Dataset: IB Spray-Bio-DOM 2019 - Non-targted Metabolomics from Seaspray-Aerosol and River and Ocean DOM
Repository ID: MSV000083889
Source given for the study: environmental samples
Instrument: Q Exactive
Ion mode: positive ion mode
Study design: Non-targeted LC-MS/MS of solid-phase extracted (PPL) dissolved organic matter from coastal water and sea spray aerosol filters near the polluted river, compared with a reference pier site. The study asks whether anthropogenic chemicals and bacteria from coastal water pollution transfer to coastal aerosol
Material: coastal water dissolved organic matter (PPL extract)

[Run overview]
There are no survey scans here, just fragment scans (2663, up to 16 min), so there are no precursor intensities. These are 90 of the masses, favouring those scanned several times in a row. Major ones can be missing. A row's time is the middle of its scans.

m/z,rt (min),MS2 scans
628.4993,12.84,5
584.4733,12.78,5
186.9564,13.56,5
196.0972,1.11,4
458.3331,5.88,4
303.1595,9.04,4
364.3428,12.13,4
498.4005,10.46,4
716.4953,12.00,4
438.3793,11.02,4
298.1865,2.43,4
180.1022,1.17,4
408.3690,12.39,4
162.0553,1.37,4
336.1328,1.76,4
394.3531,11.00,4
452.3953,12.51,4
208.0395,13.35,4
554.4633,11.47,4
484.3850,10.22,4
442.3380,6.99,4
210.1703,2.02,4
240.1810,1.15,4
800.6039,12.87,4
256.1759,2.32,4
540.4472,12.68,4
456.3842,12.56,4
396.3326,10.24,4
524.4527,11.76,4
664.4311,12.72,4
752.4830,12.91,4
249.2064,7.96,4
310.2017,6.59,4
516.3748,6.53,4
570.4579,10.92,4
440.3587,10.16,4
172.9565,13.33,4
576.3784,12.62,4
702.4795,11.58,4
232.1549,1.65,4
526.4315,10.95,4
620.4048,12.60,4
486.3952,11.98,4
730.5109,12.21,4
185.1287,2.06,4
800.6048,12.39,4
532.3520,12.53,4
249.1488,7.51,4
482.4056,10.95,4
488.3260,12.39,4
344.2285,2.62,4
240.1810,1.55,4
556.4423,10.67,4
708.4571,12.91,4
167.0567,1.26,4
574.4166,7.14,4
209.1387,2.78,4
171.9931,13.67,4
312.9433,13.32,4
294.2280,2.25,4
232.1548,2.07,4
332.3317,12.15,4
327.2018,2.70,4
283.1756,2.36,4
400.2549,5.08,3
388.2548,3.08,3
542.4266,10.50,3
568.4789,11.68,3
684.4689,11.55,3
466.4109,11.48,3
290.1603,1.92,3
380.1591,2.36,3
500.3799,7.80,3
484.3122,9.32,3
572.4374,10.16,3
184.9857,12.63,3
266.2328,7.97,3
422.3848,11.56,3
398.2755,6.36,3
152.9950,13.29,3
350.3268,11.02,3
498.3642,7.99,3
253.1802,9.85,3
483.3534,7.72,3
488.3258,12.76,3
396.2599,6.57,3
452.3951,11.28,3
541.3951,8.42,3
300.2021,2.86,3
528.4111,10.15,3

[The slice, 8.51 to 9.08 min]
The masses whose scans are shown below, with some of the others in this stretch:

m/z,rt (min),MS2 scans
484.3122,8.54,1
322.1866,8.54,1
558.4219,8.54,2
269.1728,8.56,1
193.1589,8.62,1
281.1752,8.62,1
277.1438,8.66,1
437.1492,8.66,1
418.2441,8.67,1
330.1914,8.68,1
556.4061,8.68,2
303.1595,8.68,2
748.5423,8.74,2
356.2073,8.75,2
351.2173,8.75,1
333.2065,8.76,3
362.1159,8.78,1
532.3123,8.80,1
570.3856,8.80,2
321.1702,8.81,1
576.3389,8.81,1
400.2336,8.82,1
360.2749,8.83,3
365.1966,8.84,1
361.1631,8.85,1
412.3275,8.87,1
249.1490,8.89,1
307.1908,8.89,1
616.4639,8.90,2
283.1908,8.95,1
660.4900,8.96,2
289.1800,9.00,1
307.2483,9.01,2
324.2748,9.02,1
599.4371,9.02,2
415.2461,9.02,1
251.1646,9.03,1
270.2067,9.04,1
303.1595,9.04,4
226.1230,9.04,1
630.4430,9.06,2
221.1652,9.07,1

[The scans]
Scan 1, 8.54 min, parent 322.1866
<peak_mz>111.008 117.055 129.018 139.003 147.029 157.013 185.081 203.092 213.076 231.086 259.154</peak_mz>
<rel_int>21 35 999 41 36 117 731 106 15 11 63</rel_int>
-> [M+NH4]+ of C14H24O7; a weak lead is 1,3-Dibutyl citrate, CCCCOC(=O)CC(O)(CC(=O)OCCCC)C(=O)O or something close to it. Class: Carboxylic acids and derivatives.
Assigned peaks:
  129.018: C5H5O4+
  157.013: C6H5O5+
  203.092: C9H15O5+
  259.154: C13H23O5+ (CH5NO2 lost)
Possible structures for C14H24O7 [M+NH4]+ (probability):
  1,3-Dibutyl citrate, CCCCOC(=O)CC(O)(CC(=O)OCCCC)C(=O)O (0.28)
  5-butoxy-3-butoxycarbonyl-3-hydroxy-5-oxopentanoic acid, CCCCOC(=O)CC(O)(CC(=O)O)C(=O)OCCCC (0.09)
  something else (0.63)

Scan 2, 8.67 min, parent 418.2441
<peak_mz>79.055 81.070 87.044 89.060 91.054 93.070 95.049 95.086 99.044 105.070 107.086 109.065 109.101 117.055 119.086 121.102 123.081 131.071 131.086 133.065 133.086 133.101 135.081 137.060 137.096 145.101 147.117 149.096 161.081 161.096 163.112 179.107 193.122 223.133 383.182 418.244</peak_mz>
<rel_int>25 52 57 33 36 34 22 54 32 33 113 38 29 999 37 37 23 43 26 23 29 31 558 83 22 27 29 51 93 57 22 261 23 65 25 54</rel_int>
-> Ion formula probably C20H36NO8+. This ion alone may not settle the call.
Assigned peaks:
  81.070: C6H9+
  87.044: C4H7O2+
  95.086: C7H11+
  107.086: C8H11+
  117.055: C5H9O3+
  131.071: C6H11O3+
  135.081: C9H11O+
  137.060: C8H9O2+
  149.096: C10H13O+
  161.081: C7H13O4+
  161.096: C11H13O+
  179.107: C11H15O2+
  223.133: C13H19O3+
  418.244: C20H36NO8+ (precursor)

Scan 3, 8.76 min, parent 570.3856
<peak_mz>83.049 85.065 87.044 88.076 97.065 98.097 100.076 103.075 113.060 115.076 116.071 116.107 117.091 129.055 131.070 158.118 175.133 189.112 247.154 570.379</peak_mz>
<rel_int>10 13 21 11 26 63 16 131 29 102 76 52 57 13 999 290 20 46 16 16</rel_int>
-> Ranked ion formulas (unconfirmed): C27H56NO11+, score 0.77. Assuming C27H56NO11+: fragments: 189.112 C9H17O4+, 158.118 C8H16NO2+, 131.070 C6H11O3+, 117.091 C6H13O2+, 115.076 C6H11O2+, 103.075 C5H11O2+. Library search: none.

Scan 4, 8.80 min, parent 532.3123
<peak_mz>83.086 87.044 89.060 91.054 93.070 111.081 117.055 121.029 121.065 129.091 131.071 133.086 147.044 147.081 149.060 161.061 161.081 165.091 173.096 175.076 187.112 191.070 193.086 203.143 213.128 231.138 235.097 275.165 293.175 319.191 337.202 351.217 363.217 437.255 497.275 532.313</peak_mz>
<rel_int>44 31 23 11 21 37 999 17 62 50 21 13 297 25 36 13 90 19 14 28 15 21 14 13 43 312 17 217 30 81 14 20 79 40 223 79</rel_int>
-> Likely formula C26H42O10 ([M+NH4]+, ion C26H46NO10+).
Assigned peaks:
  83.086: C6H11+
  117.055: C5H9O3+
  121.065: C8H9O+
  129.091: C7H13O2+
  147.044: C9H7O2+
  161.081: C7H13O4+
  213.128: C15H17O+
  231.138: C15H19O2+
  275.165: C17H23O3+
  437.255: C24H37O7+
  497.275: C26H41O9+ (H2O + NH3 lost)
  532.313: C26H46NO10+ (precursor)

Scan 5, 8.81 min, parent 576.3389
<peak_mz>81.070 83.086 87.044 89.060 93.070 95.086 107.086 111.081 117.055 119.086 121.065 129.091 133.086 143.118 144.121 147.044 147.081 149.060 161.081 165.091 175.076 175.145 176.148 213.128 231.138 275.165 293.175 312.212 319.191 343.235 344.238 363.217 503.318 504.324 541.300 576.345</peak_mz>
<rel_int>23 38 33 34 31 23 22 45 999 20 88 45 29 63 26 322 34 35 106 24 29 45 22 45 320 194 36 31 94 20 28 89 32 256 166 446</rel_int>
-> Likely formula C28H46O11 ([M+NH4]+, ion C28H50NO11+).
Assigned peaks:
  111.081: C7H11O+
  117.055: C5H9O3+
  121.065: C8H9O+
  129.091: C7H13O2+
  147.044: C9H7O2+
  161.081: C7H13O4+
  213.128: C15H17O+
  231.138: C15H19O2+
  275.165: C17H23O3+
  541.300: C28H45O10+ (H2O + NH3 lost)
  576.345: C28H50NO11+ (precursor)

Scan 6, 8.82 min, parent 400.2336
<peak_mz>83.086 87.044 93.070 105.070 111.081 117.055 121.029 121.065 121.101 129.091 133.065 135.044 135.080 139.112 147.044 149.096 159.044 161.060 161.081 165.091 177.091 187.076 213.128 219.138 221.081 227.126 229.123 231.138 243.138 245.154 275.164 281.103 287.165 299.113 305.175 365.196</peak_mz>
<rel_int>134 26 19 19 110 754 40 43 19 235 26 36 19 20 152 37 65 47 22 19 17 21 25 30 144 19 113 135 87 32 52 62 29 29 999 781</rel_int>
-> Likely formula C20H30O7 ([M+NH4]+, ion C20H34NO7+).
Assigned peaks:
  83.086: C6H11+
  111.081: C7H11O+
  117.055: C5H9O3+
  121.065: C8H9O+
  129.091: C7H13O2+
  147.044: C9H7O2+
  159.044: C10H7O2+
  161.060: C10H9O2+
  275.164: C17H23O3+
  305.175: C18H25O4+
  365.196: C20H29O6+ (H2O + NH3 lost)

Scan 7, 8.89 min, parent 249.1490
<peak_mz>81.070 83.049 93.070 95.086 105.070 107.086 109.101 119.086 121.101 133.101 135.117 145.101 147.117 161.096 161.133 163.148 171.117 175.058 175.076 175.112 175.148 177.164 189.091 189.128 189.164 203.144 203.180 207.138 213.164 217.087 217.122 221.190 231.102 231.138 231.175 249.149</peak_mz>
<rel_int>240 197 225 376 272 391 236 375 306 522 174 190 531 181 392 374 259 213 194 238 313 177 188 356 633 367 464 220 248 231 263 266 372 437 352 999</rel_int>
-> Ion formula C15H21O3+; adduct and structure open.
Assigned peaks:
  81.070: C6H9+
  83.049: C5H7O+
  93.070: C7H9+
  95.086: C7H11+
  105.070: C8H9+
  107.086: C8H11+
  109.101: C8H13+
  119.086: C9H11+
  121.101: C9H13+
  135.117: C10H15+
  145.101: C11H13+
  147.117: C11H15+
  161.096: C11H13O+ (C4H8O2 lost)
  161.133: C12H17+ (C3H4O3 lost)
  163.148: C12H19+ (C3H2O3 lost)
  171.117: C13H15+ (C2H6O3 lost)
  175.076: C11H11O2+ (C4H10O lost)
  175.112: C12H15O+ (C3H6O2 lost)
  175.148: C13H19+ (C2H2O3 lost)
  177.164: C13H21+ (C2O3 lost)
  189.091: C12H13O2+ (C3H8O lost)
  189.128: C13H17O+ (C2H4O2 lost)
  203.144: C14H19O+ (CH2O2 lost)
  207.138: C13H19O2+ (C2H2O lost)
  217.122: C14H17O2+ (CH4O lost)
  231.138: C15H19O2+ (H2O lost)
  249.149: C15H21O3+ (precursor)

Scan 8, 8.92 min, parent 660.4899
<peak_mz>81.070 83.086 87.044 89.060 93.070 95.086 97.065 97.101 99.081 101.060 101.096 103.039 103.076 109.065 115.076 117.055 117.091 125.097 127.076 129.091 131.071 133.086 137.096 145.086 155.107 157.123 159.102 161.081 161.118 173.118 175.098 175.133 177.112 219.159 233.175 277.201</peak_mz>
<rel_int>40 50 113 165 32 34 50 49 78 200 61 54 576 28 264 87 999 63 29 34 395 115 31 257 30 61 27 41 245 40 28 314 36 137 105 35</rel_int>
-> Likely formula C32H66O12 ([M+NH4]+, ion C32H70NO12+).
Assigned peaks:
  81.070: C6H9+
  83.086: C6H11+
  87.044: C4H7O2+
  89.060: C4H9O2+
  97.065: C6H9O+
  97.101: C7H13+
  99.081: C6H11O+
  101.060: C5H9O2+
  101.096: C6H13O+
  103.039: C4H7O3+
  103.076: C5H11O2+
  115.076: C6H11O2+
  117.055: C5H9O3+
  117.091: C6H13O2+
  125.097: C8H13O+
  131.071: C6H11O3+
  145.086: C7H13O3+
  157.123: C9H17O2+
  161.081: C7H13O4+
  161.118: C8H17O3+
  175.133: C9H19O3+
  219.159: C11H23O4+
  233.175: C12H25O4+
Possible structures for C32H66O12 [M+NH4]+ (probability):
  CC(O)COC(C)COC(C)COC(C)COC(C)COC(C)COC(C)COC(C)COC(C)COC(C)COCCO (in silico) (0.08)
  CC(CO)OCC(C)OCC(C)OCC(C)OCC(C)OCC(C)OCC(C)OCC(C)OCC(C)OCC(C)OCCO (in silico) (0.06)
  CCOCC(O)COC(C)COC(C)COC(C)COC(C)COC(C)COC(C)COC(C)COC(C)COC(C)CO (0.04)
  something else (0.82)

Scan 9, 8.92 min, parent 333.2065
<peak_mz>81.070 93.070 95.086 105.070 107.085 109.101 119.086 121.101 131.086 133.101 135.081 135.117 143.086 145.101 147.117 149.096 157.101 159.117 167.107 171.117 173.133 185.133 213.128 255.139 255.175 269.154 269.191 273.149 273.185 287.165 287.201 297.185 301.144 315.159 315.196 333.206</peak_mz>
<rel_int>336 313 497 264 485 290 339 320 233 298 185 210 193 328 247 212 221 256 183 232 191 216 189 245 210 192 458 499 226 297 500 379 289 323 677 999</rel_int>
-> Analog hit: 7-hydroxy-10-(hydroxymethyl)-4,8,11,15-tetramethylbicyclo[11.2.0]pentadeca-4,8,14-trien-6-one | CC1=CC(=O)C(O)C(C)=CC(CO)C(C)CC2C=C(C)C2CC1 | [M+H-H2O]+ | delta +31.9898 | +O2. That gives C20H29O4+. The formula is firmer than the structure.
Assigned peaks:
  81.070: C6H9+
  93.070: C7H9+
  95.086: C7H11+
  105.070: C8H9+
  107.085: C8H11+
  109.101: C8H13+
  119.086: C9H11+
  121.101: C9H13+
  131.086: C10H11+
  135.081: C9H11O+
  135.117: C10H15+
  143.086: C11H11+
  145.101: C11H13+
  147.117: C11H15+
  157.101: C12H13+
  159.117: C12H15+
  167.107: C10H15O2+
  171.117: C13H15+
  173.133: C13H17+
  185.133: C14H17+
  213.128: C15H17O+
  255.139: C17H19O2+
  269.154: C18H21O2+
  273.149: C17H21O3+ (C3H8O lost)
  287.201: C19H27O2+ (CH2O2 lost)
  297.185: C20H25O2+ (2 H2O lost)
  315.196: C20H27O3+ (H2O lost)
  333.206: C20H29O4+ (precursor)

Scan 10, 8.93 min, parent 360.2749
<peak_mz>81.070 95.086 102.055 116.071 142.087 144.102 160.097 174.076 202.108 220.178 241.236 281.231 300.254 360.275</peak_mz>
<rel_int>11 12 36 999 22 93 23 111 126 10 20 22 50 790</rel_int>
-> Ion formula C19H38NO5+; adduct and structure open. Class: Carboxylic acids and derivatives.
Assigned peaks:
  116.071: C5H10NO2+
  144.102: C7H14NO2+
  174.076: C7H12NO4+
  202.108: C9H16NO4+
  300.254: C17H34NO3+ (C2H4O2 lost)
  360.275: C19H38NO5+ (precursor)

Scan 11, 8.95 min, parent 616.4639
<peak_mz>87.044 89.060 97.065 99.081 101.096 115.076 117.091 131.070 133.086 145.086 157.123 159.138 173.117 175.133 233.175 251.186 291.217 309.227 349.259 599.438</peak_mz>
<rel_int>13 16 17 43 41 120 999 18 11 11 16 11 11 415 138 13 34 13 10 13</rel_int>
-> PPG (10), CC(O)COC(C)COC(C)COC(C)COC(C)COC(C)COC(C)COC(C)COC(C)COC(C)CO or a close isomer (C30H62O11, [M+NH4]+). Class: Organooxygen compounds.
Assigned peaks:
  99.081: C6H11O+
  101.096: C6H13O+
  115.076: C6H11O2+
  117.091: C6H13O2+
  175.133: C9H19O3+
  233.175: C12H25O4+
Possible structures for C30H62O11 [M+NH4]+ (probability):
  PPG (10), CC(O)COC(C)COC(C)COC(C)COC(C)COC(C)COC(C)COC(C)COC(C)COC(C)CO (0.48)
  CC(O)COC(C)COC(C)COC(C)COC(C)COCC(C)OCC(C)OCC(C)OCC(C)OCC(C)O (0.10)
  something else (0.42)

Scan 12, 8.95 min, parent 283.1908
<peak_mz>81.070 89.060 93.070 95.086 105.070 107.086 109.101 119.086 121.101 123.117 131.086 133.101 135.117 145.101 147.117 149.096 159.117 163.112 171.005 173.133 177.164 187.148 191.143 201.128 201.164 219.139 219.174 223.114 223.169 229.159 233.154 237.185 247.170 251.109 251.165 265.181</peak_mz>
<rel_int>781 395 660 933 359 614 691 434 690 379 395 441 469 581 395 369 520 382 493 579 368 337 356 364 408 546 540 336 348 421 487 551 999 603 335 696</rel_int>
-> Likely formula C16H26O4 ([M+H]+, ion C16H27O4+).
Assigned peaks:
  81.070: C6H9+
  93.070: C7H9+
  95.086: C7H11+
  105.070: C8H9+
  107.086: C8H11+
  109.101: C8H13+
  119.086: C9H11+
  121.101: C9H13+
  123.117: C9H15+
  131.086: C10H11+
  135.117: C10H15+
  145.101: C11H13+
  147.117: C11H15+
  149.096: C10H13O+
  163.112: C11H15O+
  173.133: C13H17+
  177.164: C13H21+
  187.148: C14H19+
  191.143: C13H19O+ (C3H8O3 lost)
  201.128: C14H17O+
  201.164: C15H21+
  219.139: C14H19O2+
  219.174: C15H23O+ (CH2O2 + H2O lost)
  223.169: C14H23O2+ (C2H4O2 lost)
  229.159: C16H21O+ (3 H2O lost)
  233.154: C15H21O2+
  237.185: C15H25O2+ (CH2O2 lost)
  247.170: C16H23O2+ (2 H2O lost)
  251.165: C15H23O3+ (CH4O lost)
  265.181: C16H25O3+ (H2O lost)

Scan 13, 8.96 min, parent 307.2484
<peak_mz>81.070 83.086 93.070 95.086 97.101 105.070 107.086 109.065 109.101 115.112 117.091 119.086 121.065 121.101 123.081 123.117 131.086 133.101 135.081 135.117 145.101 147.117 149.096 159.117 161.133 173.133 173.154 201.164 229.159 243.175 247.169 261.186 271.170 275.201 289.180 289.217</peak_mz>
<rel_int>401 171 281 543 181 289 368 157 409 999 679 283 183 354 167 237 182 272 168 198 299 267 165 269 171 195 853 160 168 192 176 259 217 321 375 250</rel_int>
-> Likely formula C16H34O5 ([M+H]+, ion C16H35O5+).
Assigned peaks:
  81.070: C6H9+
  83.086: C6H11+
  93.070: C7H9+
  95.086: C7H11+
  97.101: C7H13+
  105.070: C8H9+
  107.086: C8H11+
  109.065: C7H9O+
  109.101: C8H13+
  115.112: C7H15O+
  117.091: C6H13O2+
  119.086: C9H11+
  121.065: C8H9O+
  121.101: C9H13+
  123.081: C8H11O+
  123.117: C9H15+
  131.086: C10H11+
  135.081: C9H11O+
  135.117: C10H15+
  145.101: C11H13+
  147.117: C11H15+
  149.096: C10H13O+
  159.117: C12H15+
  161.133: C12H17+
  173.154: C10H21O2+
Possible structures for C16H34O5 [M+H]+ (probability):
  CCCCOCC(C)OCC(C)OCC(C)OCC(C)O (0.23)
  2-[2-[2-(2-butoxypropoxy)propoxy]propoxy]propan-1-ol, CCCCOC(C)COC(C)COC(C)COC(C)CO (0.07)
  something else (0.70)

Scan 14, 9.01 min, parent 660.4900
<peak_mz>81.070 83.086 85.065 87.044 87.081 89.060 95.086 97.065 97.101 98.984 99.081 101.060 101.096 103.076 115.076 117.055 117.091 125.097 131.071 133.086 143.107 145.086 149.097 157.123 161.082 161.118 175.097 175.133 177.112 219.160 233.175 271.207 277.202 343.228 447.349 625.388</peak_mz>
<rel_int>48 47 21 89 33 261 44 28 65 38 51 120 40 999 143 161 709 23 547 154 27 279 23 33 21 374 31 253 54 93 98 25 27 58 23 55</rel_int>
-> Likely formula C32H66O12 ([M+NH4]+, ion C32H70NO12+).
Assigned peaks:
  81.070: C6H9+
  83.086: C6H11+
  87.044: C4H7O2+
  89.060: C4H9O2+
  95.086: C7H11+
  97.101: C7H13+
  99.081: C6H11O+
  101.060: C5H9O2+
  101.096: C6H13O+
  103.076: C5H11O2+
  115.076: C6H11O2+
  117.055: C5H9O3+
  117.091: C6H13O2+
  131.071: C6H11O3+
  145.086: C7H13O3+
  161.118: C8H17O3+
  175.133: C9H19O3+
  177.112: C8H17O4+
  219.160: C11H23O4+
  233.175: C12H25O4+
  343.228: C22H31O3+

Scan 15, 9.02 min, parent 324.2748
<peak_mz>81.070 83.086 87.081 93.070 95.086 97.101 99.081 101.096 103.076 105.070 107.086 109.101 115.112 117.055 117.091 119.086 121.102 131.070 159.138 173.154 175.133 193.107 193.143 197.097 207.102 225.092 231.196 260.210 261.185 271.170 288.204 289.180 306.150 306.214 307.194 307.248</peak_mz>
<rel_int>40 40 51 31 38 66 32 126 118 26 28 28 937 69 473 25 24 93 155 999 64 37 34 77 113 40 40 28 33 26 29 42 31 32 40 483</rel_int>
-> Comes out with scan 13, and together they fit one molecule, C16H34O5, as [M+H]+ there and [M+NH4]+ here. So this ion is probably C16H38NO5+.
Assigned peaks:
  87.081: C5H11O+
  97.101: C7H13+
  101.096: C6H13O+
  103.076: C5H11O2+
  115.112: C7H15O+
  117.055: C5H9O3+
  117.091: C6H13O2+
  131.070: C6H11O3+
  159.138: C9H19O2+
  173.154: C10H21O2+
  175.133: C9H19O3+
  231.196: C13H27O3+
  307.248: C16H35O5+ (NH3 lost)
Possible structures for C16H34O5 [M+NH4]+ (probability):
  3-[3-[3-(3-butoxypropoxy)propoxy]propoxy]propan-1-ol, CCCCOCCCOCCCOCCCOCCCO (0.10)
  CCCCOCC(C)OCC(C)OCC(C)OCC(C)O (0.09)
  something else (0.81)

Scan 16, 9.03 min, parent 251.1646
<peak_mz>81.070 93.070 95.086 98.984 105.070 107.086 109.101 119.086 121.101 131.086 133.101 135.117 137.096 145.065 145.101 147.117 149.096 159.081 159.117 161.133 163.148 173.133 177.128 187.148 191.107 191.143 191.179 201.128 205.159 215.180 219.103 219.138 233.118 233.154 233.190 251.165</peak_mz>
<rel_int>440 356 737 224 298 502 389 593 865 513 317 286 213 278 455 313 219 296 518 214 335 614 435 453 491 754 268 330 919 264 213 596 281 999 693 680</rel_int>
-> Likely formula C15H22O3 ([M+H]+, ion C15H23O3+).
Assigned peaks:
  81.070: C6H9+
  93.070: C7H9+
  95.086: C7H11+
  105.070: C8H9+
  107.086: C8H11+
  109.101: C8H13+
  119.086: C9H11+
  121.101: C9H13+
  131.086: C10H11+
  135.117: C10H15+
  137.096: C9H13O+
  145.101: C11H13+
  147.117: C11H15+
  149.096: C10H13O+
  159.117: C12H15+ (C3H8O3 lost)
  161.133: C12H17+ (C3H6O3 lost)
  163.148: C12H19+ (C3H4O3 lost)
  173.133: C13H17+ (C2H6O3 lost)
  177.128: C12H17O+ (C3H6O2 lost)
  187.148: C14H19+ (CH2O2 + H2O lost)
  191.107: C12H15O2+ (C3H8O lost)
  191.143: C13H19O+ (C2H4O2 lost)
  201.128: C14H17O+
  205.159: C14H21O+ (CH2O2 lost)
  219.138: C14H19O2+ (CH4O lost)
  233.154: C15H21O2+ (H2O lost)
  251.165: C15H23O3+ (precursor)

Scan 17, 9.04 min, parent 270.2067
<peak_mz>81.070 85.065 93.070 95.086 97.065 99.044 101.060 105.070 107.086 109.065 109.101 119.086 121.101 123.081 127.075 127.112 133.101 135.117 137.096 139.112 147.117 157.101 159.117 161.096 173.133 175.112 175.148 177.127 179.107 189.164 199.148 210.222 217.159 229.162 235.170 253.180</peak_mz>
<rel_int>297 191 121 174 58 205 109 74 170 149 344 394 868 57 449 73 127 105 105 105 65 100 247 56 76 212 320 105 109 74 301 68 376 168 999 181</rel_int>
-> Likely formula C15H24O3 ([M+NH4]+, ion C15H28NO3+).
Assigned peaks:
  81.070: C6H9+
  85.065: C5H9O+
  93.070: C7H9+
  95.086: C7H11+
  97.065: C6H9O+
  99.044: C5H7O2+
  101.060: C5H9O2+
  105.070: C8H9+
  107.086: C8H11+
  109.065: C7H9O+
  109.101: C8H13+
  119.086: C9H11+
  121.101: C9H13+
  123.081: C8H11O+
  127.075: C7H11O2+
  127.112: C8H15O+
  135.117: C10H15+
  137.096: C9H13O+
  139.112: C9H15O+
  147.117: C11H15+
  157.101: C12H13+
  159.117: C12H15+
  173.133: C13H17+
  175.112: C12H15O+
  175.148: C13H19+
  177.127: C12H17O+
  189.164: C14H21+
  199.148: C15H19+
  217.159: C15H21O+ (2 H2O + NH3 lost)
  235.170: C15H23O2+ (H2O + NH3 lost)
  253.180: C15H25O3+ (NH3 lost)

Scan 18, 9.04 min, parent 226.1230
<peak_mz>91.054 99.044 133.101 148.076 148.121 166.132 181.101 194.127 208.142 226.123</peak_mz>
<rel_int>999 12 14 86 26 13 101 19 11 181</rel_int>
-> Ion formula C15H16NO+; adduct and structure open.
Assigned peaks:
  91.054: C7H7+
  148.076: C9H10NO+ (C6H6 lost)
  181.101: C14H13+ (CH3NO lost)
  226.123: C15H16NO+ (precursor)

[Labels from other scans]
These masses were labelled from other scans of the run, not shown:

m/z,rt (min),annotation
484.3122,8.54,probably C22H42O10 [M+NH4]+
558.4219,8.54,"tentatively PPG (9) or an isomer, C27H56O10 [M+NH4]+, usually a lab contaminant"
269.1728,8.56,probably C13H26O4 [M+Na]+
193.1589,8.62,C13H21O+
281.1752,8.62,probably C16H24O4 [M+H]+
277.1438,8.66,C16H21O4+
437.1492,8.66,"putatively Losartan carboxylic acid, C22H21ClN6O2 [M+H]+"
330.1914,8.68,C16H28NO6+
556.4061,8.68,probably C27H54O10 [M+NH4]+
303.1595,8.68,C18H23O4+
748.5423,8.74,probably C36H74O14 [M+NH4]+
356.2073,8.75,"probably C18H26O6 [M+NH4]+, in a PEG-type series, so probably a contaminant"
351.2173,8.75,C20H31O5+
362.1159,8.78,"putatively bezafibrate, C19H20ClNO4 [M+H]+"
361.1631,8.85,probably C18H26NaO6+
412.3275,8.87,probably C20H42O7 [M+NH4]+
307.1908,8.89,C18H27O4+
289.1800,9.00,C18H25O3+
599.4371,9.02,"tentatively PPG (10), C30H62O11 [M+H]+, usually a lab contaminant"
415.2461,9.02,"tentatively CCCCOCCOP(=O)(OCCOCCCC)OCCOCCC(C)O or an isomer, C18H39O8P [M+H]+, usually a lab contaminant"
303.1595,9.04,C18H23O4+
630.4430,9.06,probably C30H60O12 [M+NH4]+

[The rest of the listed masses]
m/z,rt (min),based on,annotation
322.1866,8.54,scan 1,"tentatively 1,3-Dibutyl citrate or an isomer, C14H24O7 [M+NH4]+, usually a lab contaminant"
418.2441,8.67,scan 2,tentatively C20H36NO8+
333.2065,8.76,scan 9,C20H29O4+
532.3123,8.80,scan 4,"probably C26H42O10 [M+NH4]+, in a PEG-type series, so probably a contaminant"
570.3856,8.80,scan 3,no label
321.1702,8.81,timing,"probably [M+H-H2O]+ of the molecule that gives 356.2073 (C18H26O6), in a PEG-type series, so probably a contaminant"
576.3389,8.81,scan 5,"probably C28H46O11 [M+NH4]+, in a PEG-type series, so probably a contaminant"
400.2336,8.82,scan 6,"probably C20H30O7 [M+NH4]+, in a PEG-type series, so probably a contaminant"
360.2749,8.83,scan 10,C19H38NO5+
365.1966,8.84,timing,"probably [M+H-H2O]+ of the molecule that gives 400.2336 (C20H30O7), in a PEG-type series, so probably a contaminant"
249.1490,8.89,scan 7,C15H21O3+
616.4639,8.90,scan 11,"PPG (10) or an isomer, C30H62O11 [M+NH4]+, usually a lab contaminant"
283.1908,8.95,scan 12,probably C16H26O4 [M+H]+
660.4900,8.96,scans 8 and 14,probably C32H66O12 [M+NH4]+
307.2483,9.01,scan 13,probably C16H34O5 [M+H]+
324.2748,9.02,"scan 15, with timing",probably [M+NH4]+ of the molecule that gives 307.2483 (C16H34O5)
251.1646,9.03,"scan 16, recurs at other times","probably C15H22O3 [M+H]+ (perhaps background, or a peak's tail)"
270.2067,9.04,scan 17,probably C15H24O3 [M+NH4]+
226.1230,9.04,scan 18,C15H16NO+
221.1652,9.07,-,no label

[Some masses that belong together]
- At 8.75 min, 2 masses probably come from one molecule, C18H26O6, in a PEG-type series, so probably a contaminant: 356.2073 [M+NH4]+ and 321.1702 [M+H-H2O]+.
- At 8.82 min, 2 masses probably come from one molecule, C20H30O7, in a PEG-type series, so probably a contaminant: 400.2336 [M+NH4]+ and 365.1966 [M+H-H2O]+.
- At 9.01 min, 2 masses probably come from one molecule, C16H34O5: 307.2483 [M+H]+ and 324.2748 [M+NH4]+.